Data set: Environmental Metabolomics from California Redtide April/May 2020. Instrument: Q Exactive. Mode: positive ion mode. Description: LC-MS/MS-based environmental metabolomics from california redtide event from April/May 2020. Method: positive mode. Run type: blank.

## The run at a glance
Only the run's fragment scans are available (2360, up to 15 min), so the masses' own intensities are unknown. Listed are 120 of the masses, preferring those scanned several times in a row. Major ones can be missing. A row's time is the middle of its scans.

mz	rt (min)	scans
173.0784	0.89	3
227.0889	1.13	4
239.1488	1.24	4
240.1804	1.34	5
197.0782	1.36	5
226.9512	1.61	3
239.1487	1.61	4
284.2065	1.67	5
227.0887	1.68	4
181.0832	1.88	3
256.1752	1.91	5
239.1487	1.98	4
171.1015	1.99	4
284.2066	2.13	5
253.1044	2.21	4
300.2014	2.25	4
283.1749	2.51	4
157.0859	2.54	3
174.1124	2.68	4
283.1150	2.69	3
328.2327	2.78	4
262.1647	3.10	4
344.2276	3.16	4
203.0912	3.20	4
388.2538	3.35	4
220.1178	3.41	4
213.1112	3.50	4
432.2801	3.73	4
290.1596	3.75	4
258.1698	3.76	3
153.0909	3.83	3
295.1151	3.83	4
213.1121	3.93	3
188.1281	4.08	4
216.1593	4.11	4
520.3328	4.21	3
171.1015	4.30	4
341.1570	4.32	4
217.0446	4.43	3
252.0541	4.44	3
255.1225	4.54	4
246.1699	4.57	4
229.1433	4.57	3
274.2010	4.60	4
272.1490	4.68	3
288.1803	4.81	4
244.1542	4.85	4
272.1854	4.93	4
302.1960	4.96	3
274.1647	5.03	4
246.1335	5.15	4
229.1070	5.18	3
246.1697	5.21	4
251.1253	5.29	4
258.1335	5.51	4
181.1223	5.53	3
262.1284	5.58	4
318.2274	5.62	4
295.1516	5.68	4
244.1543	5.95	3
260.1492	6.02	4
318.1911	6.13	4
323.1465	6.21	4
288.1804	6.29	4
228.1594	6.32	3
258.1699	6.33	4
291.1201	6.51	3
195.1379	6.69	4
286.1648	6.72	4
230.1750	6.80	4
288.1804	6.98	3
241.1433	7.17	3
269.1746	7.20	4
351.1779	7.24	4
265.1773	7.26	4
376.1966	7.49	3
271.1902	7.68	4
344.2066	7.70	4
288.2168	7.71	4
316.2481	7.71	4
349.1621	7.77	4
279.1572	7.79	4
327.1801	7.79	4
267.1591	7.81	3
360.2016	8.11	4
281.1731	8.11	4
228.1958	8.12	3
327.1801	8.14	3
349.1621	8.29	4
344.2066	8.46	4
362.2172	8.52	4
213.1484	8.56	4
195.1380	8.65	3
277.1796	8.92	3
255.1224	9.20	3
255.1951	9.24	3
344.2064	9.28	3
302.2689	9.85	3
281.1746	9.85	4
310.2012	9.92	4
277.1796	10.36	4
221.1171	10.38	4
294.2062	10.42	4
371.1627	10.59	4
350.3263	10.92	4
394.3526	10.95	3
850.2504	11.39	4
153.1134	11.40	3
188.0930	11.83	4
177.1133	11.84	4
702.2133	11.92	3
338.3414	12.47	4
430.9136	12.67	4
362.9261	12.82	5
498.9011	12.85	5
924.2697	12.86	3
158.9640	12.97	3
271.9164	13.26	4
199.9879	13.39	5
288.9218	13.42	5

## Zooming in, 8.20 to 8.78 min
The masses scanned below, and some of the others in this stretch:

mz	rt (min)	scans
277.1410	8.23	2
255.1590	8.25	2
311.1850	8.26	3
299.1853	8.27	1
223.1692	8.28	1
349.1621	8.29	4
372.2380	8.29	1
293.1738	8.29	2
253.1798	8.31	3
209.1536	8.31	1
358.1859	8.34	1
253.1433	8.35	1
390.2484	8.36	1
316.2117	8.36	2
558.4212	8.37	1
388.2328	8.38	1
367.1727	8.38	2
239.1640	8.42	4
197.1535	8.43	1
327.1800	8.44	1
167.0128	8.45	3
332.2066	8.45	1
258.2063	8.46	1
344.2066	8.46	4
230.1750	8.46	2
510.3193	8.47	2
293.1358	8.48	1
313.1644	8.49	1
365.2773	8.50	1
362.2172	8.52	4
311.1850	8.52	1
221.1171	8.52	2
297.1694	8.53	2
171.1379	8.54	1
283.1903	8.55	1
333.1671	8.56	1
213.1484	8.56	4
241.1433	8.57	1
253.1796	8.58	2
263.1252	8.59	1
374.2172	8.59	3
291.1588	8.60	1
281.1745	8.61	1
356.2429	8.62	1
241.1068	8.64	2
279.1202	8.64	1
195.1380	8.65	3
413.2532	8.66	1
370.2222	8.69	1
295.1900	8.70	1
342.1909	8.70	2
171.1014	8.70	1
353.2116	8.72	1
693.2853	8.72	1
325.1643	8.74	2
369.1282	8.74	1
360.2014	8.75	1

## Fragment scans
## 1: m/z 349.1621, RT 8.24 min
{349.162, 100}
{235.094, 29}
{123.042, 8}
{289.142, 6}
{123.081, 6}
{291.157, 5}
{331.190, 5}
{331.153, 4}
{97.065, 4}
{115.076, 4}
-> Likely formula C17H26O6 ([M+Na]+, ion C17H26NaO6+). Confidence 0.93.
Peaks: 97.065: C6H9O+; 115.076: C6H11O2+; 123.042: C5H8NaO2+; 235.094: C11H16NaO4+; 289.142: C15H22NaO4+; 291.157: C15H24NaO4+; 331.153: C17H24NaO5+; 349.162: precursor

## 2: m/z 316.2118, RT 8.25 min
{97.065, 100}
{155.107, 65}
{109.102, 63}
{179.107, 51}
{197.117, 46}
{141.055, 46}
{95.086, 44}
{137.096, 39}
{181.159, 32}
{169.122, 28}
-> Likely formula C16H26O5 ([M+NH4]+, ion C16H30NO5+). Confidence 0.97.
Peaks: 95.086: C7H11+; 97.065: C6H9O+; 109.102: C8H13+; 141.055: C7H9O3+; 155.107: C9H15O2+; 169.122: C10H17O2+; 181.159: C12H21O+; 197.117: C11H17O3+

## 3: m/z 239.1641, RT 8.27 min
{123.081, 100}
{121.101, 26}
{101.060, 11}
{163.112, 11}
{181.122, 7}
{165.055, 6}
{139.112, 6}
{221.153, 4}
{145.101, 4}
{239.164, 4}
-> The ion is C14H23O3+. Confidence 0.97.
Peaks: 101.060: C5H9O2+; 139.112: C9H15O+; 163.112: C11H15O+; 181.122: C11H17O2+; 239.164: precursor

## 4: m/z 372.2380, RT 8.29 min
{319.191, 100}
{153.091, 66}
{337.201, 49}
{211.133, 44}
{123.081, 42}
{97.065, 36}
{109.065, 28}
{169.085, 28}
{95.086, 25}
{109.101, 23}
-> Likely formula C19H30O6 ([M+NH4]+, ion C19H34NO6+). Confidence 0.96.
Peaks: 95.086: C7H11+; 97.065: C6H9O+; 109.065: C7H9O+; 109.101: C8H13+; 153.091: C9H13O2+; 211.133: C12H19O3+; 319.191: C19H27O4+; 337.201: C19H29O5+

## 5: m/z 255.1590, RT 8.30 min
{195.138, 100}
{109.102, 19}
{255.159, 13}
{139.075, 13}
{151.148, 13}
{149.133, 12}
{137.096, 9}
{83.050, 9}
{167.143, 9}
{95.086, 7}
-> The ion is C14H23O4+. Confidence 0.99.
Peaks: 83.050: C5H7O+; 95.086: C7H11+; 109.102: C8H13+; 139.075: C8H11O2+; 149.133: C11H17+; 151.148: C11H19+; 167.143: C11H19O+; 195.138: C12H19O2+; 255.159: precursor

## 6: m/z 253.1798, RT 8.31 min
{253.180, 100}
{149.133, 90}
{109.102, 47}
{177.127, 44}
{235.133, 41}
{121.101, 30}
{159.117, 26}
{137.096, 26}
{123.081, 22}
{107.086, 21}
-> Likely formula C15H24O3 ([M+H]+, ion C15H25O3+). Confidence 0.86.
Peaks: 107.086: C8H11+; 109.102: C8H13+; 149.133: C11H17+; 159.117: C12H15+; 177.127: C12H17O+; 253.180: precursor

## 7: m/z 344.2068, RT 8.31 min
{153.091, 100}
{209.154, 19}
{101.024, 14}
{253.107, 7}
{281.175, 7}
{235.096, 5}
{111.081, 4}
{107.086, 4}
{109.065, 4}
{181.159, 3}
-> Likely formula C17H26O6 ([M+NH4]+, ion C17H30NO6+). Confidence 0.99.
Peaks: 101.024: C4H5O3+; 111.081: C7H11O+; 153.091: C9H13O2+; 209.154: C13H21O2+

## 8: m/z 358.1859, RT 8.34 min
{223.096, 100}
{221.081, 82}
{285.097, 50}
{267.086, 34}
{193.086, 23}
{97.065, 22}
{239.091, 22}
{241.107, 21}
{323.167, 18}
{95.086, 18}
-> Likely formula C17H24O7 ([M+NH4]+, ion C17H28NO7+). Confidence 0.97.
Peaks: 95.086: C7H11+; 97.065: C6H9O+; 193.086: C11H13O3+; 223.096: C12H15O4+; 239.091: C12H15O5+; 241.107: C12H17O5+

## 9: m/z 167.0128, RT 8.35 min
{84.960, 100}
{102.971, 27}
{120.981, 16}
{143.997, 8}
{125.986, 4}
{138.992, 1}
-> Reads as inorganic or metal-containing ion. Confidence 0.80.

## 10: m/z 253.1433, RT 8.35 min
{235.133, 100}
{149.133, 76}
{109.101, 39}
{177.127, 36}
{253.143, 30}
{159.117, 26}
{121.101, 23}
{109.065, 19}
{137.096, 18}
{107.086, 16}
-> The ion is C14H21O4+. Confidence 1.00.
Peaks: 107.086: C8H11+; 109.065: C7H9O+; 109.101: C8H13+; 149.133: C11H17+; 159.117: C12H15+; 177.127: C12H17O+; 235.133: C14H19O3+; 253.143: precursor

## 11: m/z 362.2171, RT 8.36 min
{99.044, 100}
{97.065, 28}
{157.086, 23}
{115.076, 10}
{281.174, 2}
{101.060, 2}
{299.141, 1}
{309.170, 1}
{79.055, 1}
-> The ion is C17H32NO7+. Confidence 0.97.
Peaks: 97.065: C6H9O+; 99.044: C5H7O2+; 115.076: C6H11O2+; 157.086: C8H13O3+

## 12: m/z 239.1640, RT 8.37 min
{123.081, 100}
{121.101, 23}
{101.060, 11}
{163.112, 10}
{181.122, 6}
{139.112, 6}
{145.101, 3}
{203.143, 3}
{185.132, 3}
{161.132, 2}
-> The ion is C14H23O3+. Confidence 0.97.
Peaks: 101.060: C5H9O2+; 139.112: C9H15O+; 163.112: C11H15O+; 181.122: C11H17O2+

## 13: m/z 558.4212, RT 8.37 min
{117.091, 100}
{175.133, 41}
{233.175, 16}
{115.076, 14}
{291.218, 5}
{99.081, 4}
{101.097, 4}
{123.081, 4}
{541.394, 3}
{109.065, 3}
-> Tentatively PPG (9), CC(O)COC(C)COC(C)COC(C)COC(C)COC(C)COC(C)COC(C)COC(C)CO (C27H56O10, [M+NH4]+). Confidence 0.67.
Ranked candidates for C27H56O10 [M+NH4]+: PPG (9), CC(O)COC(C)COC(C)COC(C)COC(C)COC(C)COC(C)COC(C)COC(C)CO: 67%; other: 33%
Peaks: 99.081: C6H11O+; 101.097: C6H13O+; 115.076: C6H11O2+; 117.091: C6H13O2+; 175.133: C9H19O3+; 233.175: C12H25O4+; 291.218: C15H31O5+

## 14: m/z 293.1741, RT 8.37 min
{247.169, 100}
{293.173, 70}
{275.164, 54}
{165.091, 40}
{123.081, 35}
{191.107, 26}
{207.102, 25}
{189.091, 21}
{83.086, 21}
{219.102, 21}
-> Losses from the precursor: H2O to 275.164, CH2O2 to 247.169. By mass alone: 83.086 C6H11+.

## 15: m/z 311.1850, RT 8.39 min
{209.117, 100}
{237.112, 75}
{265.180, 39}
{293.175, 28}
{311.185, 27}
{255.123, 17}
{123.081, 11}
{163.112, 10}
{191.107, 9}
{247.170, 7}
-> The ion is C17H27O5+. Confidence 0.94.
Peaks: 163.112: C11H15O+; 191.107: C12H15O2+; 209.117: C12H17O3+; 237.112: C13H17O4+; 247.170: C16H23O2+; 255.123: C13H19O5+; 265.180: C16H25O3+; 293.175: C17H25O4+; 311.185: precursor

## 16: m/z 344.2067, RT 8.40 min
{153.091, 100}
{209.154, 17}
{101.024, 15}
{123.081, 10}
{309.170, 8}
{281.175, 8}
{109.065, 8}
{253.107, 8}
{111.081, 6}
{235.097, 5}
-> Likely formula C17H26O6 ([M+NH4]+, ion C17H30NO6+). Confidence 0.98.
Peaks: 101.024: C4H5O3+; 109.065: C7H9O+; 111.081: C7H11O+; 153.091: C9H13O2+; 209.154: C13H21O2+; 281.175: C16H25O4+; 309.170: C17H25O5+

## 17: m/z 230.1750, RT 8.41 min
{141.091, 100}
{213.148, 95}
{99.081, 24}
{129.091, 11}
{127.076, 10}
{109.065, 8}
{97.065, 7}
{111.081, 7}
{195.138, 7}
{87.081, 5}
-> Likely formula C12H20O3 ([M+NH4]+, ion C12H24NO3+). Confidence 0.94.
Peaks: 87.081: C5H11O+; 97.065: C6H9O+; 99.081: C6H11O+; 109.065: C7H9O+; 111.081: C7H11O+; 127.076: C7H11O2+; 129.091: C7H13O2+; 141.091: C8H13O2+; 195.138: C12H19O2+; 213.148: C12H21O3+

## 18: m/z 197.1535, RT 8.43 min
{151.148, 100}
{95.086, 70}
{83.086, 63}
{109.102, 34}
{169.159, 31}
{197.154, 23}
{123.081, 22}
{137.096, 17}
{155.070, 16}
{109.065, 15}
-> The ion is C12H21O2+. Confidence 0.99.
Peaks: 83.086: C6H11+; 95.086: C7H11+; 109.065: C7H9O+; 109.102: C8H13+; 151.148: C11H19+; 169.159: C11H21O+; 197.154: precursor

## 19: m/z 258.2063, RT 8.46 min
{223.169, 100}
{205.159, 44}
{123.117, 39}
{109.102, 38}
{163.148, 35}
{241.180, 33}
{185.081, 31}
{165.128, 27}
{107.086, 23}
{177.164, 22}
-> Likely formula C14H24O3 ([M+NH4]+, ion C14H28NO3+). Confidence 0.98.
Peaks: 107.086: C8H11+; 109.102: C8H13+; 123.117: C9H15+; 163.148: C12H19+; 165.128: C11H17O+; 177.164: C13H21+; 205.159: C14H21O+; 223.169: C14H23O2+; 241.180: C14H25O3+

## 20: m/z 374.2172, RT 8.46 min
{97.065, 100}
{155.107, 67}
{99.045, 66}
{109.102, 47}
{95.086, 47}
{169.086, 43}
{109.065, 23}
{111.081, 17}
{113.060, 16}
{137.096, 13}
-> The ion is C18H32NO7+. Confidence 0.96.
Peaks: 95.086: C7H11+; 97.065: C6H9O+; 99.045: C5H7O2+; 109.065: C7H9O+; 109.102: C8H13+; 111.081: C7H11O+; 113.060: C6H9O2+; 155.107: C9H15O2+; 169.086: C9H13O3+

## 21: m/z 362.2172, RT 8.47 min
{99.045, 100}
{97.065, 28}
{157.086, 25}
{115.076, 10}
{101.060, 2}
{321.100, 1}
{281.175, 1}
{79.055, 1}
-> The ion is C17H32NO7+. Confidence 0.97.
Peaks: 97.065: C6H9O+; 99.045: C5H7O2+; 115.076: C6H11O2+; 157.086: C8H13O3+

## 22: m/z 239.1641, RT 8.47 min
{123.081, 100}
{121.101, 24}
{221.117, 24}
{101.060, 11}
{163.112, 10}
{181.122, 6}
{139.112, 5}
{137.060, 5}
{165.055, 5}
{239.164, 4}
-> The ion is C14H23O3+. Confidence 0.97.
Peaks: 101.060: C5H9O2+; 137.060: C8H9O2+; 139.112: C9H15O+; 163.112: C11H15O+; 181.122: C11H17O2+; 239.164: precursor

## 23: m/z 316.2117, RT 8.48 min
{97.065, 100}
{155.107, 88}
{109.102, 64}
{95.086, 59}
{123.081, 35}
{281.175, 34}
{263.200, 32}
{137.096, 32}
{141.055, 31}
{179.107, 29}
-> Likely formula C16H26O5 ([M+NH4]+, ion C16H30NO5+). Confidence 0.98.
Peaks: 95.086: C7H11+; 97.065: C6H9O+; 109.102: C8H13+; 141.055: C7H9O3+; 155.107: C9H15O2+; 281.175: C16H25O4+

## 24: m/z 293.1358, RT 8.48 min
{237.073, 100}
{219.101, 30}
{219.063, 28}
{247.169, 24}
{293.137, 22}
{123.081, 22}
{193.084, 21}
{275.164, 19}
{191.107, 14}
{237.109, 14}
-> The ion is C14H22NaO5+. Another ion of the same compound would help confirm this. Confidence 0.93.
Peaks: 191.107: C12H15O2+; 193.084: C9H14NaO3+; 219.063: C10H12NaO4+; 219.101: C13H15O3+; 237.073: C10H14NaO5+; 293.137: precursor

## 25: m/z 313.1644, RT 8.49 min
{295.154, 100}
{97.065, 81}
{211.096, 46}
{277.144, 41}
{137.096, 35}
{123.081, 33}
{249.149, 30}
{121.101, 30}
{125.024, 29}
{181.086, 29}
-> Likely formula C16H24O6 ([M+H]+, ion C16H25O6+). Confidence 0.82.
Peaks: 97.065: C6H9O+; 125.024: C6H5O3+; 181.086: C10H13O3+; 211.096: C11H15O4+; 249.149: C15H21O3+; 277.144: C16H21O4+; 295.154: C16H23O5+

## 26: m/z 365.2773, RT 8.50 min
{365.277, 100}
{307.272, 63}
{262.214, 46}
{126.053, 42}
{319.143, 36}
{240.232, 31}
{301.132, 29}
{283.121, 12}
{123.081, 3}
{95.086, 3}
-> [M+Na]+ of C19H38N2O3: Lauramidopropyl betaine, CCCCCCCCCCCC(=O)NCCC[N+](C)(C)CC(=O)[O-], or an isomer much like it. Confidence 0.96.
Peaks: 95.086: C7H11+; 126.053: C4H9NNaO2+; 240.232: C15H30NO+; 262.214: C15H29NNaO+; 307.272: C17H36N2NaO+; 365.277: precursor

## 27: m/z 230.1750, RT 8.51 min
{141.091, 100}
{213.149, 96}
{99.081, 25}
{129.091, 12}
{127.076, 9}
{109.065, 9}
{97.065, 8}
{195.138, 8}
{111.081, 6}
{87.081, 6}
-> Likely formula C12H20O3 ([M+NH4]+, ion C12H24NO3+). Confidence 0.94.
Peaks: 87.081: C5H11O+; 97.065: C6H9O+; 99.081: C6H11O+; 109.065: C7H9O+; 111.081: C7H11O+; 127.076: C7H11O2+; 129.091: C7H13O2+; 141.091: C8H13O2+; 195.138: C12H19O2+; 213.149: C12H21O3+

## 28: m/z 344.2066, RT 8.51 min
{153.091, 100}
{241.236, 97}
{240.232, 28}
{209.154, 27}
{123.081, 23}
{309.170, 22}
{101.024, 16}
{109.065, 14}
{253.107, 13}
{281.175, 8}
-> The ion is C17H30NO6+. Confidence 1.00.
Peaks: 101.024: C4H5O3+; 109.065: C7H9O+; 153.091: C9H13O2+; 209.154: C13H21O2+; 281.175: C16H25O4+; 309.170: C17H25O5+

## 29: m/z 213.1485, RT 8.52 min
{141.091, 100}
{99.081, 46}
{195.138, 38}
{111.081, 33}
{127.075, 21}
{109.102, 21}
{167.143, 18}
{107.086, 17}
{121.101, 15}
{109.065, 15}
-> The ion is C12H21O3+. Confidence 1.00.
Peaks: 99.081: C6H11O+; 107.086: C8H11+; 109.065: C7H9O+; 109.102: C8H13+; 111.081: C7H11O+; 127.075: C7H11O2+; 141.091: C8H13O2+; 167.143: C11H19O+; 195.138: C12H19O2+

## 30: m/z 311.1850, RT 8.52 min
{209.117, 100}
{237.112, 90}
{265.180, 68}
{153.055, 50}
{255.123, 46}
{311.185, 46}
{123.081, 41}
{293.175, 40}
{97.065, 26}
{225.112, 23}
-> The ion is C17H27O5+. Confidence 0.98.
Peaks: 97.065: C6H9O+; 153.055: C8H9O3+; 209.117: C12H17O3+; 225.112: C12H17O4+; 237.112: C13H17O4+; 255.123: C13H19O5+; 265.180: C16H25O3+; 311.185: precursor

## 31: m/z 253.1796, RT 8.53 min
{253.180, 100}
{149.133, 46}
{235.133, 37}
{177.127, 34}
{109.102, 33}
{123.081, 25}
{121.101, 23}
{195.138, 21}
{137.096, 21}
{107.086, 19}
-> The ion is C15H25O3+. Confidence 1.00.
Peaks: 107.086: C8H11+; 109.102: C8H13+; 149.133: C11H17+; 177.127: C12H17O+; 195.138: C12H19O2+; 253.180: precursor

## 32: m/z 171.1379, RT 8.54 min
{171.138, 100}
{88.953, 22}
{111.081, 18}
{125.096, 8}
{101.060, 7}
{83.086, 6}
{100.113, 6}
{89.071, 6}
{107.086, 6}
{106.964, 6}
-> Likely formula C10H18O2 ([M+H]+, ion C10H19O2+). Confidence 0.92.
Peaks: 83.086: C6H11+; 101.060: C5H9O2+; 107.086: C8H11+; 111.081: C7H11O+; 125.096: C8H13O+; 171.138: precursor

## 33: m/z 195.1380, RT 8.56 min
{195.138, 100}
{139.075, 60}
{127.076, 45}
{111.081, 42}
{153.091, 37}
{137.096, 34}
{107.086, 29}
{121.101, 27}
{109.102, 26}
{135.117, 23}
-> The ion is C12H19O2+. Confidence 1.00.
Peaks: 107.086: C8H11+; 109.102: C8H13+; 111.081: C7H11O+; 127.076: C7H11O2+; 135.117: C10H15+; 139.075: C8H11O2+; 153.091: C9H13O2+; 195.138: precursor

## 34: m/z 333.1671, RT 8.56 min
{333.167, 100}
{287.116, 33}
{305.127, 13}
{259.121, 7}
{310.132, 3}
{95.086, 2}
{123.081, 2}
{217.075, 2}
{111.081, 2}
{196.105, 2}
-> The ion is C17H26NaO5+. Another ion of the same compound would help confirm this.

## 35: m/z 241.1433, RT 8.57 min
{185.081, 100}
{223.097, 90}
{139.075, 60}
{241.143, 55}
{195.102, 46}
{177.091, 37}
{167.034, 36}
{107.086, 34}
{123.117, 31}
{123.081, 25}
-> Likely formula C13H20O4 ([M+H]+, ion C13H21O4+). Confidence 0.85.
Peaks: 107.086: C8H11+; 123.117: C9H15+; 139.075: C8H11O2+; 177.091: C11H13O2+; 185.081: C9H13O4+; 195.102: C11H15O3+; 241.143: precursor

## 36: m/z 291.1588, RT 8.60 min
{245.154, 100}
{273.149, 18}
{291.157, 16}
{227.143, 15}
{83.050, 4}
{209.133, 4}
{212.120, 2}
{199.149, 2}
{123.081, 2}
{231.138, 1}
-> The ion is C17H23O4+. Confidence 0.99.
Peaks: 227.143: C16H19O+; 245.154: C16H21O2+; 273.149: C17H21O3+; 291.157: precursor

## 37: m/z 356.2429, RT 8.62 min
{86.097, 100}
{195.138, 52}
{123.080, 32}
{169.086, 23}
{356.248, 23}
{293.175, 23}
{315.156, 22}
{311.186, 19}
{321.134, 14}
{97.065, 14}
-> The ion is C19H34NO5+. Confidence 0.98.
Peaks: 97.065: C6H9O+; 169.086: C9H13O3+; 195.138: C12H19O2+; 293.175: C17H25O4+; 311.186: C17H27O5+; 356.248: precursor

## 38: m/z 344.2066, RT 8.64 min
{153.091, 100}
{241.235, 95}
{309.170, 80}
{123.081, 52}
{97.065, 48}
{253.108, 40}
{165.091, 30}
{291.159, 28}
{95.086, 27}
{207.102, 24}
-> The ion is C17H30NO6+. Confidence 1.00.
Peaks: 95.086: C7H11+; 97.065: C6H9O+; 153.091: C9H13O2+; 165.091: C10H13O2+; 291.159: C17H23O4+; 309.170: C17H25O5+

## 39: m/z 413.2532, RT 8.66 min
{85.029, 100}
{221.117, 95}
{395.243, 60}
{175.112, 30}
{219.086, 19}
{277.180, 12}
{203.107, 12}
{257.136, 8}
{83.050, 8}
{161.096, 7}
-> Best ion formula, uncertain: C22H37O7+. Confidence 0.80.
Peaks: 83.050: C5H7O+; 85.029: C4H5O2+; 161.096: C11H13O+; 175.112: C12H15O+; 203.107: C13H15O2+; 219.086: C9H15O6+; 221.117: C13H17O3+; 277.180: C17H25O3+; 395.243: C22H35O6+

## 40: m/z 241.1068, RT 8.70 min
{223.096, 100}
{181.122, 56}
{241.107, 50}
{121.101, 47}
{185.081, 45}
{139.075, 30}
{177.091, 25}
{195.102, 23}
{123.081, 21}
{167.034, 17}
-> The ion is C12H17O5+. Confidence 0.99.
Peaks: 139.075: C8H11O2+; 167.034: C8H7O4+; 177.091: C11H13O2+; 185.081: C9H13O4+; 195.102: C11H15O3+; 223.096: C12H15O4+; 241.107: precursor

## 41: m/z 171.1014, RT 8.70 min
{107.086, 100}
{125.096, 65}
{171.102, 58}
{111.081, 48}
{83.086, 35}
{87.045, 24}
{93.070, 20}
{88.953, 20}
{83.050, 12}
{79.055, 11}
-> The ion is C9H15O3+. Confidence 1.00.
Peaks: 79.055: C6H7+; 83.050: C5H7O+; 83.086: C6H11+; 87.045: C4H7O2+; 93.070: C7H9+; 107.086: C8H11+; 111.081: C7H11O+; 125.096: C8H13O+; 171.102: precursor

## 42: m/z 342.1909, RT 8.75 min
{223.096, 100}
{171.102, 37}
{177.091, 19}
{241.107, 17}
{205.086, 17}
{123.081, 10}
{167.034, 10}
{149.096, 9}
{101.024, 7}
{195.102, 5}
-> Likely formula C17H24O6 ([M+NH4]+, ion C17H28NO6+). Confidence 0.90.
Peaks: 101.024: C4H5O3+; 149.096: C10H13O+; 167.034: C8H7O4+; 171.102: C9H15O3+; 177.091: C11H13O2+; 195.102: C11H15O3+; 223.096: C12H15O4+; 241.107: C12H17O5+

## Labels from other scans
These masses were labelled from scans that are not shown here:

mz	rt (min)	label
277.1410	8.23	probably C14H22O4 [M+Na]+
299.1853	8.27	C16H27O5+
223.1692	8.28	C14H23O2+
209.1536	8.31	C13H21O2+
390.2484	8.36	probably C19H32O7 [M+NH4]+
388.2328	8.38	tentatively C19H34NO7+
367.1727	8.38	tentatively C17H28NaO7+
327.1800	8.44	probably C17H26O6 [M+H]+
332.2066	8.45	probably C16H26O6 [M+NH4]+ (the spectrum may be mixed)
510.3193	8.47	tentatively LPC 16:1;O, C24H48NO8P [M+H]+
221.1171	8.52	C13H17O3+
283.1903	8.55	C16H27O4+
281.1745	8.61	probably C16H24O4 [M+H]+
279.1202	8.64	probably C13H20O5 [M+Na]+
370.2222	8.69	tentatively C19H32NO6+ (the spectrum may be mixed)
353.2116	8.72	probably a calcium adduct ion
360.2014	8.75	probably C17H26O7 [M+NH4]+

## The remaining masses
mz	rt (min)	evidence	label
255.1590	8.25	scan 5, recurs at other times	C14H23O4+ (perhaps background, or a peak's tail)
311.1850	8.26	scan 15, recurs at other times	C17H27O5+ (perhaps background, or a peak's tail)
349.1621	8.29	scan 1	probably C17H26O6 [M+Na]+
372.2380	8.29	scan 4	probably C19H30O6 [M+NH4]+
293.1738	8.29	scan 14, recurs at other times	no label (perhaps background, or a peak's tail)
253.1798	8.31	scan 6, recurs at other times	probably C15H24O3 [M+H]+ (perhaps background, or a peak's tail)
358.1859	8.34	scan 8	probably C17H24O7 [M+NH4]+
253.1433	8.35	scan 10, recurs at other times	C14H21O4+ (perhaps background, or a peak's tail)
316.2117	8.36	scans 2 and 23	probably C16H26O5 [M+NH4]+
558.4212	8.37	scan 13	tentatively PPG (9), C27H56O10 [M+NH4]+, usually a lab contaminant
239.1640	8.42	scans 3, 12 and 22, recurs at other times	C14H23O3+ (perhaps background, or a peak's tail)
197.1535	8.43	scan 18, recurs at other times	C12H21O2+ (perhaps background, or a peak's tail)
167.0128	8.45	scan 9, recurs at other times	probably an inorganic or metal-containing ion (perhaps background, or a peak's tail)
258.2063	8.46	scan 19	probably C14H24O3 [M+NH4]+
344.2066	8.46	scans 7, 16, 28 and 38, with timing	probably [M+NH4]+ of the molecule that gives 327.1800 (C17H26O6)
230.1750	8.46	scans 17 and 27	probably C12H20O3 [M+NH4]+
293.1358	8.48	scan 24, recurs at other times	probably C14H22NaO5+ (perhaps background, or a peak's tail)
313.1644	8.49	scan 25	probably C16H24O6 [M+H]+
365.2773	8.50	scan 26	Lauramidopropyl betaine or an isomer, C19H38N2O3 [M+Na]+, usually a lab contaminant
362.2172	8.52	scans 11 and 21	C17H32NO7+
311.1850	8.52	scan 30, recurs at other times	C17H27O5+ (perhaps background, or a peak's tail)
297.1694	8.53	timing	probably [M+H-H2O]+ of the molecule that gives 332.2066 (C16H26O6)
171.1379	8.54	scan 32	probably C10H18O2 [M+H]+
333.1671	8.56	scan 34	probably C17H26NaO5+
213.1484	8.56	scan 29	C12H21O3+
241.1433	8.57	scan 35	probably C13H20O4 [M+H]+
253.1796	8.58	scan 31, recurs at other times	C15H25O3+ (perhaps background, or a peak's tail)
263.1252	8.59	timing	probably [M+Na]+ of the molecule that gives 241.1433 (C13H20O4)
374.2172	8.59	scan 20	C18H32NO7+
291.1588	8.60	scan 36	C17H23O4+
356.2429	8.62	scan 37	C19H34NO5+
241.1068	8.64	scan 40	C12H17O5+
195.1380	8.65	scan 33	C12H19O2+
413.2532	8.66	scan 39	tentatively C22H37O7+
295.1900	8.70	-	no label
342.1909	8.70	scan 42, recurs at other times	probably C17H24O6 [M+NH4]+ (perhaps background, or a peak's tail)
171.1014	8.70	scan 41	C9H15O3+
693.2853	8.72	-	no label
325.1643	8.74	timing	probably [M+H-H2O]+ of the molecule that gives 360.2014 (C17H26O7)
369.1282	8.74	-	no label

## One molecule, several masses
- At 8.44 min, 2 masses probably come from one molecule, C17H26O6: 327.1800 [M+H]+ and 344.2066 [M+NH4]+.
- At 8.45 min, 2 masses probably come from one molecule, C16H26O6: 332.2066 [M+NH4]+ and 297.1694 [M+H-H2O]+.
- At 8.57 min, 2 masses probably come from one molecule, C13H20O4: 241.1433 [M+H]+ and 263.1252 [M+Na]+.
- At 8.75 min, 2 masses probably come from one molecule, C17H26O7: 360.2014 [M+NH4]+ and 325.1643 [M+H-H2O]+.